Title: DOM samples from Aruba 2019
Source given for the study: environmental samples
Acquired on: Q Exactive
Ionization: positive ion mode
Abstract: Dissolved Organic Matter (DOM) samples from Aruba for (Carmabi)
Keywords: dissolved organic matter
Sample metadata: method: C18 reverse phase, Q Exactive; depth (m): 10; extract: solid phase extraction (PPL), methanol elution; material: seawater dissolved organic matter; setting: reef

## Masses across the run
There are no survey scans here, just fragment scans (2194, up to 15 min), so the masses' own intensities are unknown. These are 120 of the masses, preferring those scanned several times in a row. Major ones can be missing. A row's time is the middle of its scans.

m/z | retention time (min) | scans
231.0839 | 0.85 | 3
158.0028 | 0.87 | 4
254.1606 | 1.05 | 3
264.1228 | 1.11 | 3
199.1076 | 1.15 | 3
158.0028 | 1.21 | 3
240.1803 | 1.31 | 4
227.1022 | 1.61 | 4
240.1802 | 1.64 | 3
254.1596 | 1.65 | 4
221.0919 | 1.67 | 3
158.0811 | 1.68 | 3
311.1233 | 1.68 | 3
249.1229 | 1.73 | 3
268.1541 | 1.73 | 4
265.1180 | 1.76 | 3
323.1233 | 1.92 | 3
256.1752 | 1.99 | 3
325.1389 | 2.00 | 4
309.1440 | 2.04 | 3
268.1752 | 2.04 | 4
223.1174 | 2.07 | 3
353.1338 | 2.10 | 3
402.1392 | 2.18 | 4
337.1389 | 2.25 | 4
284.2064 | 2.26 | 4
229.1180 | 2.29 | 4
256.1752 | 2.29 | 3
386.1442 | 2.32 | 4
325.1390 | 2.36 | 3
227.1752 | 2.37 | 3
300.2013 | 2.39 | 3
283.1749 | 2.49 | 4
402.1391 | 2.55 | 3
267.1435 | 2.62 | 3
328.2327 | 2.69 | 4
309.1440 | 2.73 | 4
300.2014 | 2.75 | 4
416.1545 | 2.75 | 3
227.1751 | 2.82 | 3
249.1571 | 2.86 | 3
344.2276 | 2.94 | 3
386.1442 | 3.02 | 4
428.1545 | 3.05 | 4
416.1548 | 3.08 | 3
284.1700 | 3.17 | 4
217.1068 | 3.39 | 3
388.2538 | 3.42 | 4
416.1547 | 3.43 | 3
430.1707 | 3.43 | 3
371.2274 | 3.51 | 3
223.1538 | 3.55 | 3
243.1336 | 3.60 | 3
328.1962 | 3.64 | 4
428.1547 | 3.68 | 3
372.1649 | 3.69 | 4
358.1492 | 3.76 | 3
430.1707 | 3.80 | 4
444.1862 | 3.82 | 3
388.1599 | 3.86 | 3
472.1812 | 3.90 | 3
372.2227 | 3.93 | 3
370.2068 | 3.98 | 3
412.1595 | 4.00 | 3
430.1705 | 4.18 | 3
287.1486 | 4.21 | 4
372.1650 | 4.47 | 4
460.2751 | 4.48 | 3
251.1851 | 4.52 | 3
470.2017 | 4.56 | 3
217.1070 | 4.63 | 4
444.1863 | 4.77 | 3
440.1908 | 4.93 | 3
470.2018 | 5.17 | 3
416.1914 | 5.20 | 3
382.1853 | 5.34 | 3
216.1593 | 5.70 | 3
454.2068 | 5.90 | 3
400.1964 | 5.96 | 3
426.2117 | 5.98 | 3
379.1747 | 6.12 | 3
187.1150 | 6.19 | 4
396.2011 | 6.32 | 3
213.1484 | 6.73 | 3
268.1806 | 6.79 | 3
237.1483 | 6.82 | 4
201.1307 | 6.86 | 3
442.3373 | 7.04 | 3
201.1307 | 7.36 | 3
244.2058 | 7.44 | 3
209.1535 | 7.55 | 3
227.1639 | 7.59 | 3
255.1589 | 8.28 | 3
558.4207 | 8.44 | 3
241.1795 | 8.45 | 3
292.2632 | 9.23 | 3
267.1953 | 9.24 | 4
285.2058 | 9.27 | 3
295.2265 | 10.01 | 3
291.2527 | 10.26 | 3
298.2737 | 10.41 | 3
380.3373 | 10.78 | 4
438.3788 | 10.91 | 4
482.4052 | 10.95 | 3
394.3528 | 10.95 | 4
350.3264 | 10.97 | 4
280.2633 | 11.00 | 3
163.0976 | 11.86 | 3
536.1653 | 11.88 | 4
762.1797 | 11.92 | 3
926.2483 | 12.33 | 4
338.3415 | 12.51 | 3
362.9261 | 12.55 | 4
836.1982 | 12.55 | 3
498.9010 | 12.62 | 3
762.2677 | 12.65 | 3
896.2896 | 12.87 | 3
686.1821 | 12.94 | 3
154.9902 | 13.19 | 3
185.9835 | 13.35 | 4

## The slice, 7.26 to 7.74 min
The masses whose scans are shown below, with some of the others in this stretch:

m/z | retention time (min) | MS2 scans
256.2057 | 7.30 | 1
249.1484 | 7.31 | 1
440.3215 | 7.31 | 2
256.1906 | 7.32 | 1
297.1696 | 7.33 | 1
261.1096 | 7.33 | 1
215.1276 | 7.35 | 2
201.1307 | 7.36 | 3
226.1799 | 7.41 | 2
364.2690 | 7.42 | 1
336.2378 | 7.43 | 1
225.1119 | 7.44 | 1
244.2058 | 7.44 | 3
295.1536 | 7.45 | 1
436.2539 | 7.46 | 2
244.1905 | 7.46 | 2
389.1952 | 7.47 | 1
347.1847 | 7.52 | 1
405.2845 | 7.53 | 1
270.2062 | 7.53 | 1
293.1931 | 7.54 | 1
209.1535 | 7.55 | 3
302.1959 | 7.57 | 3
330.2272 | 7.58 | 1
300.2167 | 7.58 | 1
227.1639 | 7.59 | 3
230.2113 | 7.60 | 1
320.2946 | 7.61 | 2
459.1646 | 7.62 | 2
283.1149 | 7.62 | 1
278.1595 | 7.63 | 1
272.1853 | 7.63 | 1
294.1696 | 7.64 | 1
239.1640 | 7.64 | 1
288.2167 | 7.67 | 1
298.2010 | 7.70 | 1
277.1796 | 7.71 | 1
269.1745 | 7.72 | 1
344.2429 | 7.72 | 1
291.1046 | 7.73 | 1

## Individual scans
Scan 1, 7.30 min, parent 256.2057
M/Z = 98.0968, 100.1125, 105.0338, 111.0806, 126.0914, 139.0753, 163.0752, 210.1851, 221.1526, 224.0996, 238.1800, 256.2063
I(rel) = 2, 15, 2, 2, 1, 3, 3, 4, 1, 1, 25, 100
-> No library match. Formula: undetermined. Small ions: 100.1125 C6H14N+, 98.0968 C6H12N+.

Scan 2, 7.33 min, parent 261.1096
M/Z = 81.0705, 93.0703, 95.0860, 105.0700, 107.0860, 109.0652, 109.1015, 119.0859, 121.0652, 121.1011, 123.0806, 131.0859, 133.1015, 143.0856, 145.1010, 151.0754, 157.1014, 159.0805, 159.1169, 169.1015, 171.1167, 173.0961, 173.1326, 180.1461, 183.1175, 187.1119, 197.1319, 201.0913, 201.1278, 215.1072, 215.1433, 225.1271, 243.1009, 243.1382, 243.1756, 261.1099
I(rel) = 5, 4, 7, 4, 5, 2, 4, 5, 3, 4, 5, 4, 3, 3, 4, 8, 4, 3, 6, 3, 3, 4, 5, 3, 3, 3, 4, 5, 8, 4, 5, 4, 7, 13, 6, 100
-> Likely formula C13H18O4 ([M+Na]+, ion C13H18NaO4+).
Peak formulas, by exact mass: 81.0705 = C6H9+; 93.0703 = C7H9+; 95.0860 = C7H11+; 105.0700 = C8H9+; 107.0860 = C8H11+; 109.0652 = C7H9O+; 109.1015 = C8H13+; 119.0859 = C9H11+; 121.0652 = C8H9O+; 121.1011 = C9H13+; 123.0806 = C8H11O+; 131.0859 = C10H11+; 133.1015 = C10H13+; 143.0856 = C11H11+; 145.1010 = C11H13+; 151.0754 = C9H11O2+; 157.1014 = C12H13+; 159.0805 = C11H11O+; 159.1169 = C12H15+; 169.1015 = C13H13+; 173.0961 = C12H13O+; 187.1119 = C13H15O+; 201.0913 = C13H13O2+; 261.1099 = precursor

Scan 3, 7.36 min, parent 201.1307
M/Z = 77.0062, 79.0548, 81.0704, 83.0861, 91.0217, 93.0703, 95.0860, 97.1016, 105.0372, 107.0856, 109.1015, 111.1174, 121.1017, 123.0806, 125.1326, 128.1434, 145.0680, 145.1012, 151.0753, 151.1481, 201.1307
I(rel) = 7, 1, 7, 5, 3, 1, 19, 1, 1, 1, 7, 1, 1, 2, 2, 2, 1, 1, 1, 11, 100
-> Ion formula C11H21OS+; adduct and structure open.
Peak formulas, by exact mass: 77.0062 = C2H5OS+; 79.0548 = C6H7+; 81.0704 = C6H9+; 83.0861 = C6H11+; 91.0217 = C3H7OS+; 93.0703 = C7H9+; 95.0860 = C7H11+; 97.1016 = C7H13+; 105.0372 = C4H9OS+ loss of C7H12; 109.1015 = C8H13+ loss of C3H8OS; 111.1174 = C8H15+ loss of C3H6OS; 123.0806 = C8H11O+; 125.1326 = C9H17+ loss of C2H4OS; 151.1481 = C11H19+ loss of H2OS; 201.1307 = precursor

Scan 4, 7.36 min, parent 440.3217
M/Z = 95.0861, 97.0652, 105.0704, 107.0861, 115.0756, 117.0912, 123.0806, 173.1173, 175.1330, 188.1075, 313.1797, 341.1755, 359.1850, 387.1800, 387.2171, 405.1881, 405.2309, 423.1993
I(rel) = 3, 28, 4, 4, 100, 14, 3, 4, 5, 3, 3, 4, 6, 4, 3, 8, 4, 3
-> Likely formula C21H42O8 ([M+NH4]+, ion C21H46NO8+). Class: Organooxygen compounds.
Peak formulas, by exact mass: 97.0652 = C6H9O+; 115.0756 = C6H11O2+; 117.0912 = C6H13O2+; 173.1173 = C9H17O3+; 175.1330 = C9H19O3+

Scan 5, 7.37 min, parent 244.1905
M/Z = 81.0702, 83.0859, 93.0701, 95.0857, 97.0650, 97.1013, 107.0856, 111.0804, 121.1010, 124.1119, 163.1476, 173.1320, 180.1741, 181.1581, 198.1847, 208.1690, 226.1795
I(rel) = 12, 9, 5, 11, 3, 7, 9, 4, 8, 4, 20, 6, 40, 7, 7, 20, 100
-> Likely formula C13H25NO3 ([M+H]+, ion C13H26NO3+). Class: Fatty Acyls.
Peak formulas, by exact mass: 81.0702 = C6H9+; 83.0859 = C6H11+; 93.0701 = C7H9+; 95.0857 = C7H11+; 97.1013 = C7H13+; 107.0856 = C8H11+; 121.1010 = C9H13+; 163.1476 = C12H19+; 173.1320 = C13H17+; 180.1741 = C12H22N+ loss of CH2O2 + H2O; 181.1581 = C12H21O+ loss of CH5NO2; 198.1847 = C12H24NO+ loss of CH2O2; 208.1690 = C13H22NO+ loss of 2 H2O
Structure candidates for C13H25NO3 [M+H]+, most likely first: 13-amino-13-oxotridecanoic acid, NC(=O)CCCCCCCCCCCC(=O)O (in silico) (21%); something else (79%)

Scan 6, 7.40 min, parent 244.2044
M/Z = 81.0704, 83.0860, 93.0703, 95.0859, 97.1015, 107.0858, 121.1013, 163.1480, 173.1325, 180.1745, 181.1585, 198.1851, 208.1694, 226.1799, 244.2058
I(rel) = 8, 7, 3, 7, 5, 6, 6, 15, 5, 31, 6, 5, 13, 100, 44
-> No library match. Formula: undetermined. Small ions: 163.1480 C12H19+, 121.1013 C9H13+, 107.0858 C8H11+, 95.0859 C7H11+, 83.0860 C6H11+, 81.0704 C6H9+.

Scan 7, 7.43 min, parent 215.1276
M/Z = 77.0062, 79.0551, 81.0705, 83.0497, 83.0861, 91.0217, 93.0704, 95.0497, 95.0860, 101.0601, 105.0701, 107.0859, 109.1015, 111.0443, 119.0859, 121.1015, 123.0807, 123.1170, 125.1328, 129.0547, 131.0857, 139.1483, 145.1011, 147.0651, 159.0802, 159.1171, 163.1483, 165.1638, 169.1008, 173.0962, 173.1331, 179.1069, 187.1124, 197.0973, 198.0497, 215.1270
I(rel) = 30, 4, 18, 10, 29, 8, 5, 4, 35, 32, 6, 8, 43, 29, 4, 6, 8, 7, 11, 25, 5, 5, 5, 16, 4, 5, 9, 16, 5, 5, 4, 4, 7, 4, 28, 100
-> Ion formula C11H19O4+; adduct and structure open. May be an in-source fragment.
Peak formulas, by exact mass: 79.0551 = C6H7+; 81.0705 = C6H9+; 83.0497 = C5H7O+; 83.0861 = C6H11+; 93.0704 = C7H9+; 95.0497 = C6H7O+; 95.0860 = C7H11+; 101.0601 = C5H9O2+; 105.0701 = C8H9+; 107.0859 = C8H11+; 109.1015 = C8H13+; 111.0443 = C6H7O2+; 119.0859 = C9H11+; 121.1015 = C9H13+ loss of C2H6O4; 123.0807 = C8H11O+ loss of C3H8O3; 123.1170 = C9H15+ loss of C2H4O4; 125.1328 = C9H17+ loss of C2H2O4; 129.0547 = C6H9O3+ loss of C5H10O; 131.0857 = C10H11+; 147.0651 = C6H11O4+ loss of C5H8; 179.1069 = C11H15O2+ loss of 2 H2O; 215.1270 = precursor

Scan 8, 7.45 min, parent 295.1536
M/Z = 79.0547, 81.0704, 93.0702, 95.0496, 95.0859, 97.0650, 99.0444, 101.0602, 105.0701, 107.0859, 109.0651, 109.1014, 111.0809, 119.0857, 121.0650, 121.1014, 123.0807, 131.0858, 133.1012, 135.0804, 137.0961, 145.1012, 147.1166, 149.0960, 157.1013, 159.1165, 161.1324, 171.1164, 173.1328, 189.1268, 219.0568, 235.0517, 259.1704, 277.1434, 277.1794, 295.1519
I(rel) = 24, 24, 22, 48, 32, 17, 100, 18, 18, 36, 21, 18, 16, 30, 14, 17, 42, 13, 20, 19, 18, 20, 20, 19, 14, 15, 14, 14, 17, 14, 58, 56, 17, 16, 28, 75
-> Likely formula C16H22O5 ([M+H]+, ion C16H23O5+).
Peak formulas, by exact mass: 79.0547 = C6H7+; 81.0704 = C6H9+; 93.0702 = C7H9+; 95.0496 = C6H7O+; 95.0859 = C7H11+; 97.0650 = C6H9O+; 99.0444 = C5H7O2+; 101.0602 = C5H9O2+; 105.0701 = C8H9+; 107.0859 = C8H11+; 109.0651 = C7H9O+; 109.1014 = C8H13+; 111.0809 = C7H11O+; 119.0857 = C9H11+; 121.0650 = C8H9O+; 121.1014 = C9H13+; 123.0807 = C8H11O+; 131.0858 = C10H11+; 133.1012 = C10H13+; 135.0804 = C9H11O+; 137.0961 = C9H13O+; 145.1012 = C11H13+; 147.1166 = C11H15+; 149.0960 = C10H13O+; 157.1013 = C12H13+; 159.1165 = C12H15+; 161.1324 = C12H17+; 171.1164 = C13H15+; 173.1328 = C13H17+; 189.1268 = C13H17O+; 277.1434 = C16H21O4+ loss of H2O; 295.1519 = precursor

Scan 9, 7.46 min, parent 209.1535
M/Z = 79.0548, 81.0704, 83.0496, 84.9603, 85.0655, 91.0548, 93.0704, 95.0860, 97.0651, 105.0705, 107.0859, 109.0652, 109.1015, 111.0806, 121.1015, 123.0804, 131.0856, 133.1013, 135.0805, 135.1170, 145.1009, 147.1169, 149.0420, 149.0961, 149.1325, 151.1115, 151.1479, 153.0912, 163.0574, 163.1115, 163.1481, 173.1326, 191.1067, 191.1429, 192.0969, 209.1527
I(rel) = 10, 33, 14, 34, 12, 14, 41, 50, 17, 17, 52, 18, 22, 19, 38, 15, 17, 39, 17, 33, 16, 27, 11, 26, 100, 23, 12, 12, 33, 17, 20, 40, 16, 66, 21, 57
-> Ion formula C13H21O2+; adduct and structure open.
Peak formulas, by exact mass: 79.0548 = C6H7+; 81.0704 = C6H9+; 83.0496 = C5H7O+; 85.0655 = C5H9O+; 91.0548 = C7H7+; 93.0704 = C7H9+; 95.0860 = C7H11+; 97.0651 = C6H9O+; 105.0705 = C8H9+; 107.0859 = C8H11+; 109.0652 = C7H9O+; 109.1015 = C8H13+; 111.0806 = C7H11O+ loss of C6H10O; 121.1015 = C9H13+ loss of C4H8O2; 123.0804 = C8H11O+ loss of C5H10O; 131.0856 = C10H11+; 133.1013 = C10H13+ loss of C3H8O2; 135.0805 = C9H11O+ loss of C4H10O; 135.1170 = C10H15+ loss of C3H6O2; 145.1009 = C11H13+; 147.1169 = C11H15+ loss of C2H6O2; 149.0961 = C10H13O+ loss of C3H8O; 149.1325 = C11H17+ loss of C2H4O2; 151.1115 = C10H15O+ loss of C3H6O; 151.1479 = C11H19+ loss of C2H2O2; 153.0912 = C9H13O2+ loss of C4H8; 163.1115 = C11H15O+ loss of C2H6O; 163.1481 = C12H19+ loss of CH2O2; 173.1326 = C13H17+ loss of 2 H2O; 191.1429 = C13H19O+ loss of H2O; 209.1527 = precursor

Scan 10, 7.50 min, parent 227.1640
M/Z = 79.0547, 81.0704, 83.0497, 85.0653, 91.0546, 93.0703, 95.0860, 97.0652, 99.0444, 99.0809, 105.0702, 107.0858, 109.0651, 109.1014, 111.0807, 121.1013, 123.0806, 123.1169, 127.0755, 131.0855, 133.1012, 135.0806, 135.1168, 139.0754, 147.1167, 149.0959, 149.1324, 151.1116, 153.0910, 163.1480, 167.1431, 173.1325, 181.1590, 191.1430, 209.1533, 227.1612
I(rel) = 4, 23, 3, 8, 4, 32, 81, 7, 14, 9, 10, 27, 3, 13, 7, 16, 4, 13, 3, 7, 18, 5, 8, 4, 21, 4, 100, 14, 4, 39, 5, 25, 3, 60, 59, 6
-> Ion formula C13H23O3+; adduct and structure open.
Peak formulas, by exact mass: 81.0704 = C6H9+; 85.0653 = C5H9O+; 91.0546 = C7H7+; 93.0703 = C7H9+; 95.0860 = C7H11+; 97.0652 = C6H9O+; 99.0444 = C5H7O2+; 99.0809 = C6H11O+; 105.0702 = C8H9+; 107.0858 = C8H11+; 109.1014 = C8H13+; 111.0807 = C7H11O+; 121.1013 = C9H13+; 123.0806 = C8H11O+; 123.1169 = C9H15+; 131.0855 = C10H11+; 133.1012 = C10H13+; 135.1168 = C10H15+ loss of C3H8O3; 139.0754 = C8H11O2+ loss of C5H12O; 147.1167 = C11H15+; 149.1324 = C11H17+ loss of C2H6O3; 151.1116 = C10H15O+ loss of C3H8O2; 153.0910 = C9H13O2+ loss of C4H10O; 163.1480 = C12H19+ loss of CH2O2 + H2O; 167.1431 = C11H19O+ loss of C2H4O2; 173.1325 = C13H17+ loss of 3 H2O; 191.1430 = C13H19O+ loss of 2 H2O; 209.1533 = C13H21O2+ loss of H2O

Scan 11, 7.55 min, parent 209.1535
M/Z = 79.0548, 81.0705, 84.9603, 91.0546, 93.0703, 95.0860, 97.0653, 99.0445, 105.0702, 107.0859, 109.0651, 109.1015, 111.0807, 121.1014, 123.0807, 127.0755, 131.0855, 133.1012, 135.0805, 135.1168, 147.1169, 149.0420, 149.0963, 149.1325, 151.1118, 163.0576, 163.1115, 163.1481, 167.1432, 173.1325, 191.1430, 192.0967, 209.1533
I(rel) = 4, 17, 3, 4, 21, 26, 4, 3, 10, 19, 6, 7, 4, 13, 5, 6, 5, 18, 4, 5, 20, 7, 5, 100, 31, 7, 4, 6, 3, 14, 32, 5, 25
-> Ion formula C13H21O2+; adduct and structure open.
Peak formulas, by exact mass: 79.0548 = C6H7+; 81.0705 = C6H9+; 91.0546 = C7H7+; 93.0703 = C7H9+; 95.0860 = C7H11+; 97.0653 = C6H9O+; 105.0702 = C8H9+; 107.0859 = C8H11+; 109.0651 = C7H9O+; 109.1015 = C8H13+; 111.0807 = C7H11O+ loss of C6H10O; 121.1014 = C9H13+ loss of C4H8O2; 123.0807 = C8H11O+ loss of C5H10O; 127.0755 = C7H11O2+ loss of C6H10; 131.0855 = C10H11+; 133.1012 = C10H13+ loss of C3H8O2; 135.1168 = C10H15+ loss of C3H6O2; 147.1169 = C11H15+ loss of C2H6O2; 149.0963 = C10H13O+ loss of C3H8O; 149.1325 = C11H17+ loss of C2H4O2; 151.1118 = C10H15O+ loss of C3H6O; 163.1481 = C12H19+ loss of CH2O2; 173.1325 = C13H17+ loss of 2 H2O; 191.1430 = C13H19O+ loss of H2O; 209.1533 = precursor

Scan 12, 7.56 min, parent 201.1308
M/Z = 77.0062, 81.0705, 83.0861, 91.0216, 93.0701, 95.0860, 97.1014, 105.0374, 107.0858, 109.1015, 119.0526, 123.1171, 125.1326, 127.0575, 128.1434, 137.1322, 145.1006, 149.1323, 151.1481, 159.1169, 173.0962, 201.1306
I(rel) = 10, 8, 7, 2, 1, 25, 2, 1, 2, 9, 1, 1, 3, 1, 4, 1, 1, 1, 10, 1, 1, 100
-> Ion formula C11H21OS+; adduct and structure open.
Peak formulas, by exact mass: 77.0062 = C2H5OS+; 81.0705 = C6H9+; 83.0861 = C6H11+; 91.0216 = C3H7OS+; 93.0701 = C7H9+; 95.0860 = C7H11+; 97.1014 = C7H13+; 105.0374 = C4H9OS+ loss of C7H12; 107.0858 = C8H11+; 109.1015 = C8H13+ loss of C3H8OS; 123.1171 = C9H15+ loss of C2H6OS; 125.1326 = C9H17+ loss of C2H4OS; 137.1322 = C10H17+ loss of CH4OS; 149.1323 = C11H17+; 151.1481 = C11H19+ loss of H2OS; 201.1306 = precursor

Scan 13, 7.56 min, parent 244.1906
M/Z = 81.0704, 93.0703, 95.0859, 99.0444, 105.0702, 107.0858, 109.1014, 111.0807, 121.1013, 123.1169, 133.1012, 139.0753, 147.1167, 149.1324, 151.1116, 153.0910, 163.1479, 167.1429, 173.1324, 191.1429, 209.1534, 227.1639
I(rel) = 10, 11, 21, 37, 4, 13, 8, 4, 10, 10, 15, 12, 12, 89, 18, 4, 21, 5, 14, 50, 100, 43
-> Likely formula C13H22O3 ([M+NH4]+, ion C13H26NO3+).
Peak formulas, by exact mass: 81.0704 = C6H9+; 93.0703 = C7H9+; 95.0859 = C7H11+; 99.0444 = C5H7O2+; 107.0858 = C8H11+; 109.1014 = C8H13+; 121.1013 = C9H13+; 123.1169 = C9H15+; 133.1012 = C10H13+; 147.1167 = C11H15+; 149.1324 = C11H17+; 151.1116 = C10H15O+; 163.1479 = C12H19+; 167.1429 = C11H19O+ loss of C2H7NO2; 173.1324 = C13H17+; 191.1429 = C13H19O+ loss of 2 H2O + NH3; 209.1534 = C13H21O2+ loss of H2O + NH3; 227.1639 = C13H23O3+ loss of NH3

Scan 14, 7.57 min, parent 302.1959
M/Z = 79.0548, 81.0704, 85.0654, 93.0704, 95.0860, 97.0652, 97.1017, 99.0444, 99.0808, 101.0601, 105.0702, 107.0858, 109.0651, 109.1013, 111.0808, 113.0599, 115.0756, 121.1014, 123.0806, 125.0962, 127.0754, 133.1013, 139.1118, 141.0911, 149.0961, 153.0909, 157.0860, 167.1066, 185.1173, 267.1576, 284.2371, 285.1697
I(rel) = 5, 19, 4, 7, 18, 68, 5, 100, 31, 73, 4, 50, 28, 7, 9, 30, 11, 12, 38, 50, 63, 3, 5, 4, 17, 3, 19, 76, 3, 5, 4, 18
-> Ion formula C15H28NO5+; adduct and structure open.
Peak formulas, by exact mass: 79.0548 = C6H7+; 81.0704 = C6H9+; 85.0654 = C5H9O+; 93.0704 = C7H9+; 95.0860 = C7H11+; 97.0652 = C6H9O+; 97.1017 = C7H13+; 99.0444 = C5H7O2+; 99.0808 = C6H11O+; 101.0601 = C5H9O2+; 107.0858 = C8H11+; 109.0651 = C7H9O+; 109.1013 = C8H13+; 111.0808 = C7H11O+; 113.0599 = C6H9O2+; 115.0756 = C6H11O2+; 121.1014 = C9H13+; 123.0806 = C8H11O+; 125.0962 = C8H13O+; 127.0754 = C7H11O2+; 139.1118 = C9H15O+; 149.0961 = C10H13O+; 157.0860 = C8H13O3+; 167.1066 = C10H15O2+; 285.1697 = C15H25O5+ loss of NH3

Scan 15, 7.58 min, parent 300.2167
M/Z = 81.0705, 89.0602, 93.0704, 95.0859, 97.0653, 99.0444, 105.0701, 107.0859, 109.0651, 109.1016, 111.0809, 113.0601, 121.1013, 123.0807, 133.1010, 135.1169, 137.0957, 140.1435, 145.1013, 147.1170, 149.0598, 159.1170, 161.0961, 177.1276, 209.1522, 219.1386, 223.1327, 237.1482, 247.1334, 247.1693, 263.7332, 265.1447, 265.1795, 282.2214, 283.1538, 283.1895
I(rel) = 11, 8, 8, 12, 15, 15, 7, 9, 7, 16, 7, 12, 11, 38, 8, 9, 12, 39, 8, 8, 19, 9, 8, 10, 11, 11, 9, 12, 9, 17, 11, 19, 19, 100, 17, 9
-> Ion formula C16H30NO4+; adduct and structure open.
Peak formulas, by exact mass: 81.0705 = C6H9+; 93.0704 = C7H9+; 95.0859 = C7H11+; 97.0653 = C6H9O+; 99.0444 = C5H7O2+; 105.0701 = C8H9+; 107.0859 = C8H11+; 109.0651 = C7H9O+; 109.1016 = C8H13+; 111.0809 = C7H11O+; 113.0601 = C6H9O2+; 121.1013 = C9H13+; 123.0807 = C8H11O+; 133.1010 = C10H13+; 135.1169 = C10H15+; 137.0957 = C9H13O+; 145.1013 = C11H13+; 147.1170 = C11H15+; 149.0598 = C9H9O2+; 159.1170 = C12H15+; 161.0961 = C11H13O+; 219.1386 = C14H19O2+; 223.1327 = C13H19O3+; 237.1482 = C14H21O3+; 247.1693 = C16H23O2+ loss of 2 H2O + NH3; 265.1795 = C16H25O3+ loss of H2O + NH3

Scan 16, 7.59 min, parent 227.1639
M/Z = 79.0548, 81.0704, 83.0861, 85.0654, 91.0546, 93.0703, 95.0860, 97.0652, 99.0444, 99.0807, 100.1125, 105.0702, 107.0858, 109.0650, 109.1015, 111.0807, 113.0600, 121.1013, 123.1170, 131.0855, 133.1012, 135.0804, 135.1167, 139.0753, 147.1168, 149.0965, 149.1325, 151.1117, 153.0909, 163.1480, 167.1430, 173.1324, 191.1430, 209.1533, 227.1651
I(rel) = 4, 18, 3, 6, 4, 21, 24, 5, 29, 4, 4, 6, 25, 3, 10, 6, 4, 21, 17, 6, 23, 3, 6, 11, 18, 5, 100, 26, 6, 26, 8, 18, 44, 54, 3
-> Ion formula C13H23O3+; adduct and structure open.
Peak formulas, by exact mass: 81.0704 = C6H9+; 85.0654 = C5H9O+; 93.0703 = C7H9+; 95.0860 = C7H11+; 97.0652 = C6H9O+; 99.0444 = C5H7O2+; 105.0702 = C8H9+; 107.0858 = C8H11+; 109.1015 = C8H13+; 111.0807 = C7H11O+; 113.0600 = C6H9O2+; 121.1013 = C9H13+; 123.1170 = C9H15+; 131.0855 = C10H11+; 133.1012 = C10H13+; 135.1167 = C10H15+ loss of C3H8O3; 139.0753 = C8H11O2+ loss of C5H12O; 147.1168 = C11H15+; 149.0965 = C10H13O+; 149.1325 = C11H17+ loss of C2H6O3; 151.1117 = C10H15O+ loss of C3H8O2; 153.0909 = C9H13O2+ loss of C4H10O; 163.1480 = C12H19+ loss of CH2O2 + H2O; 167.1430 = C11H19O+ loss of C2H4O2; 173.1324 = C13H17+ loss of 3 H2O; 191.1430 = C13H19O+ loss of 2 H2O; 209.1533 = C13H21O2+ loss of H2O; 227.1651 = precursor

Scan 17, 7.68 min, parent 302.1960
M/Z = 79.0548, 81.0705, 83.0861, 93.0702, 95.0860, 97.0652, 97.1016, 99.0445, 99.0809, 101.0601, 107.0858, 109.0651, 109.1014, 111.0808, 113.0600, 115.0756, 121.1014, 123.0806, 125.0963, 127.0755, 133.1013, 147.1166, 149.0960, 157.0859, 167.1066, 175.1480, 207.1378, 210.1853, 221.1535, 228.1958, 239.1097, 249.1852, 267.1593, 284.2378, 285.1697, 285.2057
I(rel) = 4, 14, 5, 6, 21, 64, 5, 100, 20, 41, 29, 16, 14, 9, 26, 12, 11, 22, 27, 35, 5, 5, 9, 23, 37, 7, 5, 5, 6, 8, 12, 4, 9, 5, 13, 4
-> Ion formula C15H28NO5+; adduct and structure open.
Peak formulas, by exact mass: 79.0548 = C6H7+; 81.0705 = C6H9+; 83.0861 = C6H11+; 93.0702 = C7H9+; 95.0860 = C7H11+; 97.0652 = C6H9O+; 97.1016 = C7H13+; 99.0445 = C5H7O2+; 99.0809 = C6H11O+; 101.0601 = C5H9O2+; 107.0858 = C8H11+; 109.0651 = C7H9O+; 109.1014 = C8H13+; 111.0808 = C7H11O+; 113.0600 = C6H9O2+; 115.0756 = C6H11O2+; 121.1014 = C9H13+; 123.0806 = C8H11O+; 125.0963 = C8H13O+; 127.0755 = C7H11O2+; 133.1013 = C10H13+; 147.1166 = C11H15+; 149.0960 = C10H13O+; 157.0859 = C8H13O3+; 167.1066 = C10H15O2+; 175.1480 = C13H19+; 207.1378 = C13H19O2+; 210.1853 = C13H24NO+ loss of C2H4O4; 221.1535 = C14H21O2+; 228.1958 = C13H26NO2+ loss of C2H2O3; 267.1593 = C15H23O4+ loss of H2O + NH3; 285.1697 = C15H25O5+ loss of NH3

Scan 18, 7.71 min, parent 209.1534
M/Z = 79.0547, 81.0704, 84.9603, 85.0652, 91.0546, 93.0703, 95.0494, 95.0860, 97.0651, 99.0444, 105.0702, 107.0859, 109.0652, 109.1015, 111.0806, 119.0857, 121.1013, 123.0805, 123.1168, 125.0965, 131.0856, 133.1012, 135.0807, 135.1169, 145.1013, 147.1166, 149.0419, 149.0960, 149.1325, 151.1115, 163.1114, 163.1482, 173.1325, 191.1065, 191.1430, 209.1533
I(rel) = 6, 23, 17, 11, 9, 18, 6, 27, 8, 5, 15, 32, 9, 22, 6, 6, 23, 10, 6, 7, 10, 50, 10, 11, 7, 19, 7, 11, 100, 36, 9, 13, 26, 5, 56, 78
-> Ion formula C13H21O2+; adduct and structure open.
Peak formulas, by exact mass: 79.0547 = C6H7+; 81.0704 = C6H9+; 85.0652 = C5H9O+; 91.0546 = C7H7+; 93.0703 = C7H9+; 95.0494 = C6H7O+; 95.0860 = C7H11+; 97.0651 = C6H9O+; 99.0444 = C5H7O2+; 105.0702 = C8H9+; 107.0859 = C8H11+; 109.0652 = C7H9O+; 109.1015 = C8H13+; 111.0806 = C7H11O+ loss of C6H10O; 119.0857 = C9H11+ loss of C4H10O2; 121.1013 = C9H13+ loss of C4H8O2; 123.0805 = C8H11O+ loss of C5H10O; 123.1168 = C9H15+ loss of C4H6O2; 125.0965 = C8H13O+ loss of C5H8O; 131.0856 = C10H11+; 133.1012 = C10H13+ loss of C3H8O2; 135.0807 = C9H11O+ loss of C4H10O; 135.1169 = C10H15+ loss of C3H6O2; 145.1013 = C11H13+; 147.1166 = C11H15+ loss of C2H6O2; 149.0960 = C10H13O+ loss of C3H8O; 149.1325 = C11H17+ loss of C2H4O2; 151.1115 = C10H15O+ loss of C3H6O; 163.1114 = C11H15O+ loss of C2H6O; 163.1482 = C12H19+ loss of CH2O2; 173.1325 = C13H17+ loss of 2 H2O; 191.1430 = C13H19O+ loss of H2O; 209.1533 = precursor

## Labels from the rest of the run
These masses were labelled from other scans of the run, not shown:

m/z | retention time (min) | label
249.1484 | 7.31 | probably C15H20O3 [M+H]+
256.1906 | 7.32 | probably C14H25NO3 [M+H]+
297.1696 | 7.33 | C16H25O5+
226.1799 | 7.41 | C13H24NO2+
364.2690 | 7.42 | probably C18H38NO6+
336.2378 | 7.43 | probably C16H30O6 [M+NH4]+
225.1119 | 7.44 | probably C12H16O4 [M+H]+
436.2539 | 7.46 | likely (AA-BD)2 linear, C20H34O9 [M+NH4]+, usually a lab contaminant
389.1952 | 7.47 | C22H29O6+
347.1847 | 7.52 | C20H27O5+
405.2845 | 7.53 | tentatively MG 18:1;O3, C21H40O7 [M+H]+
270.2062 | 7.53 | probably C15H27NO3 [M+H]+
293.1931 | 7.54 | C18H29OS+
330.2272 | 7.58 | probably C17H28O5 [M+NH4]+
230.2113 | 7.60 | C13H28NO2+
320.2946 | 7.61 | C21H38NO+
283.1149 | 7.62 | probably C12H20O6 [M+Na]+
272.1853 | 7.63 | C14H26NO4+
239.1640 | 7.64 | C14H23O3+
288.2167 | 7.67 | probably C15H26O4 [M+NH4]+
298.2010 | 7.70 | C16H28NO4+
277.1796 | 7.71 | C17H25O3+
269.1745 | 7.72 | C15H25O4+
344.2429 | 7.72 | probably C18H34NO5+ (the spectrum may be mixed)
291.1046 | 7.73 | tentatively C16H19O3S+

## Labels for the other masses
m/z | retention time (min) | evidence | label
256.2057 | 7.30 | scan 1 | not assigned
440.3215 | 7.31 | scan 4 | probably C21H42O8 [M+NH4]+
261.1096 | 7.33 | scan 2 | probably C13H18O4 [M+Na]+
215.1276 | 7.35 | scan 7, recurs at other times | C11H19O4+ (perhaps background, or a peak's tail)
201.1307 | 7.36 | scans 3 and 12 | C11H21OS+
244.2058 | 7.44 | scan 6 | not assigned
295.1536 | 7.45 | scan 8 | probably C16H22O5 [M+H]+
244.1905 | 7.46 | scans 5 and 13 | probably C13H25NO3 [M+H]+
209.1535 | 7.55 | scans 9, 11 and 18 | C13H21O2+
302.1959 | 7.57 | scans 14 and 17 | C15H28NO5+
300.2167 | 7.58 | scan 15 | C16H30NO4+
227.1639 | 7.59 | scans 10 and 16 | C13H23O3+
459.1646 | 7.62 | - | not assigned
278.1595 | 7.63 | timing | probably [M+NH4]+ of the molecule that gives 283.1149 (C12H20O6)
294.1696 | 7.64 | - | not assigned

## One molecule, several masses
- At 7.62 min, 2 masses probably come from one molecule, C12H20O6: 283.1149 [M+Na]+ and 278.1595 [M+NH4]+.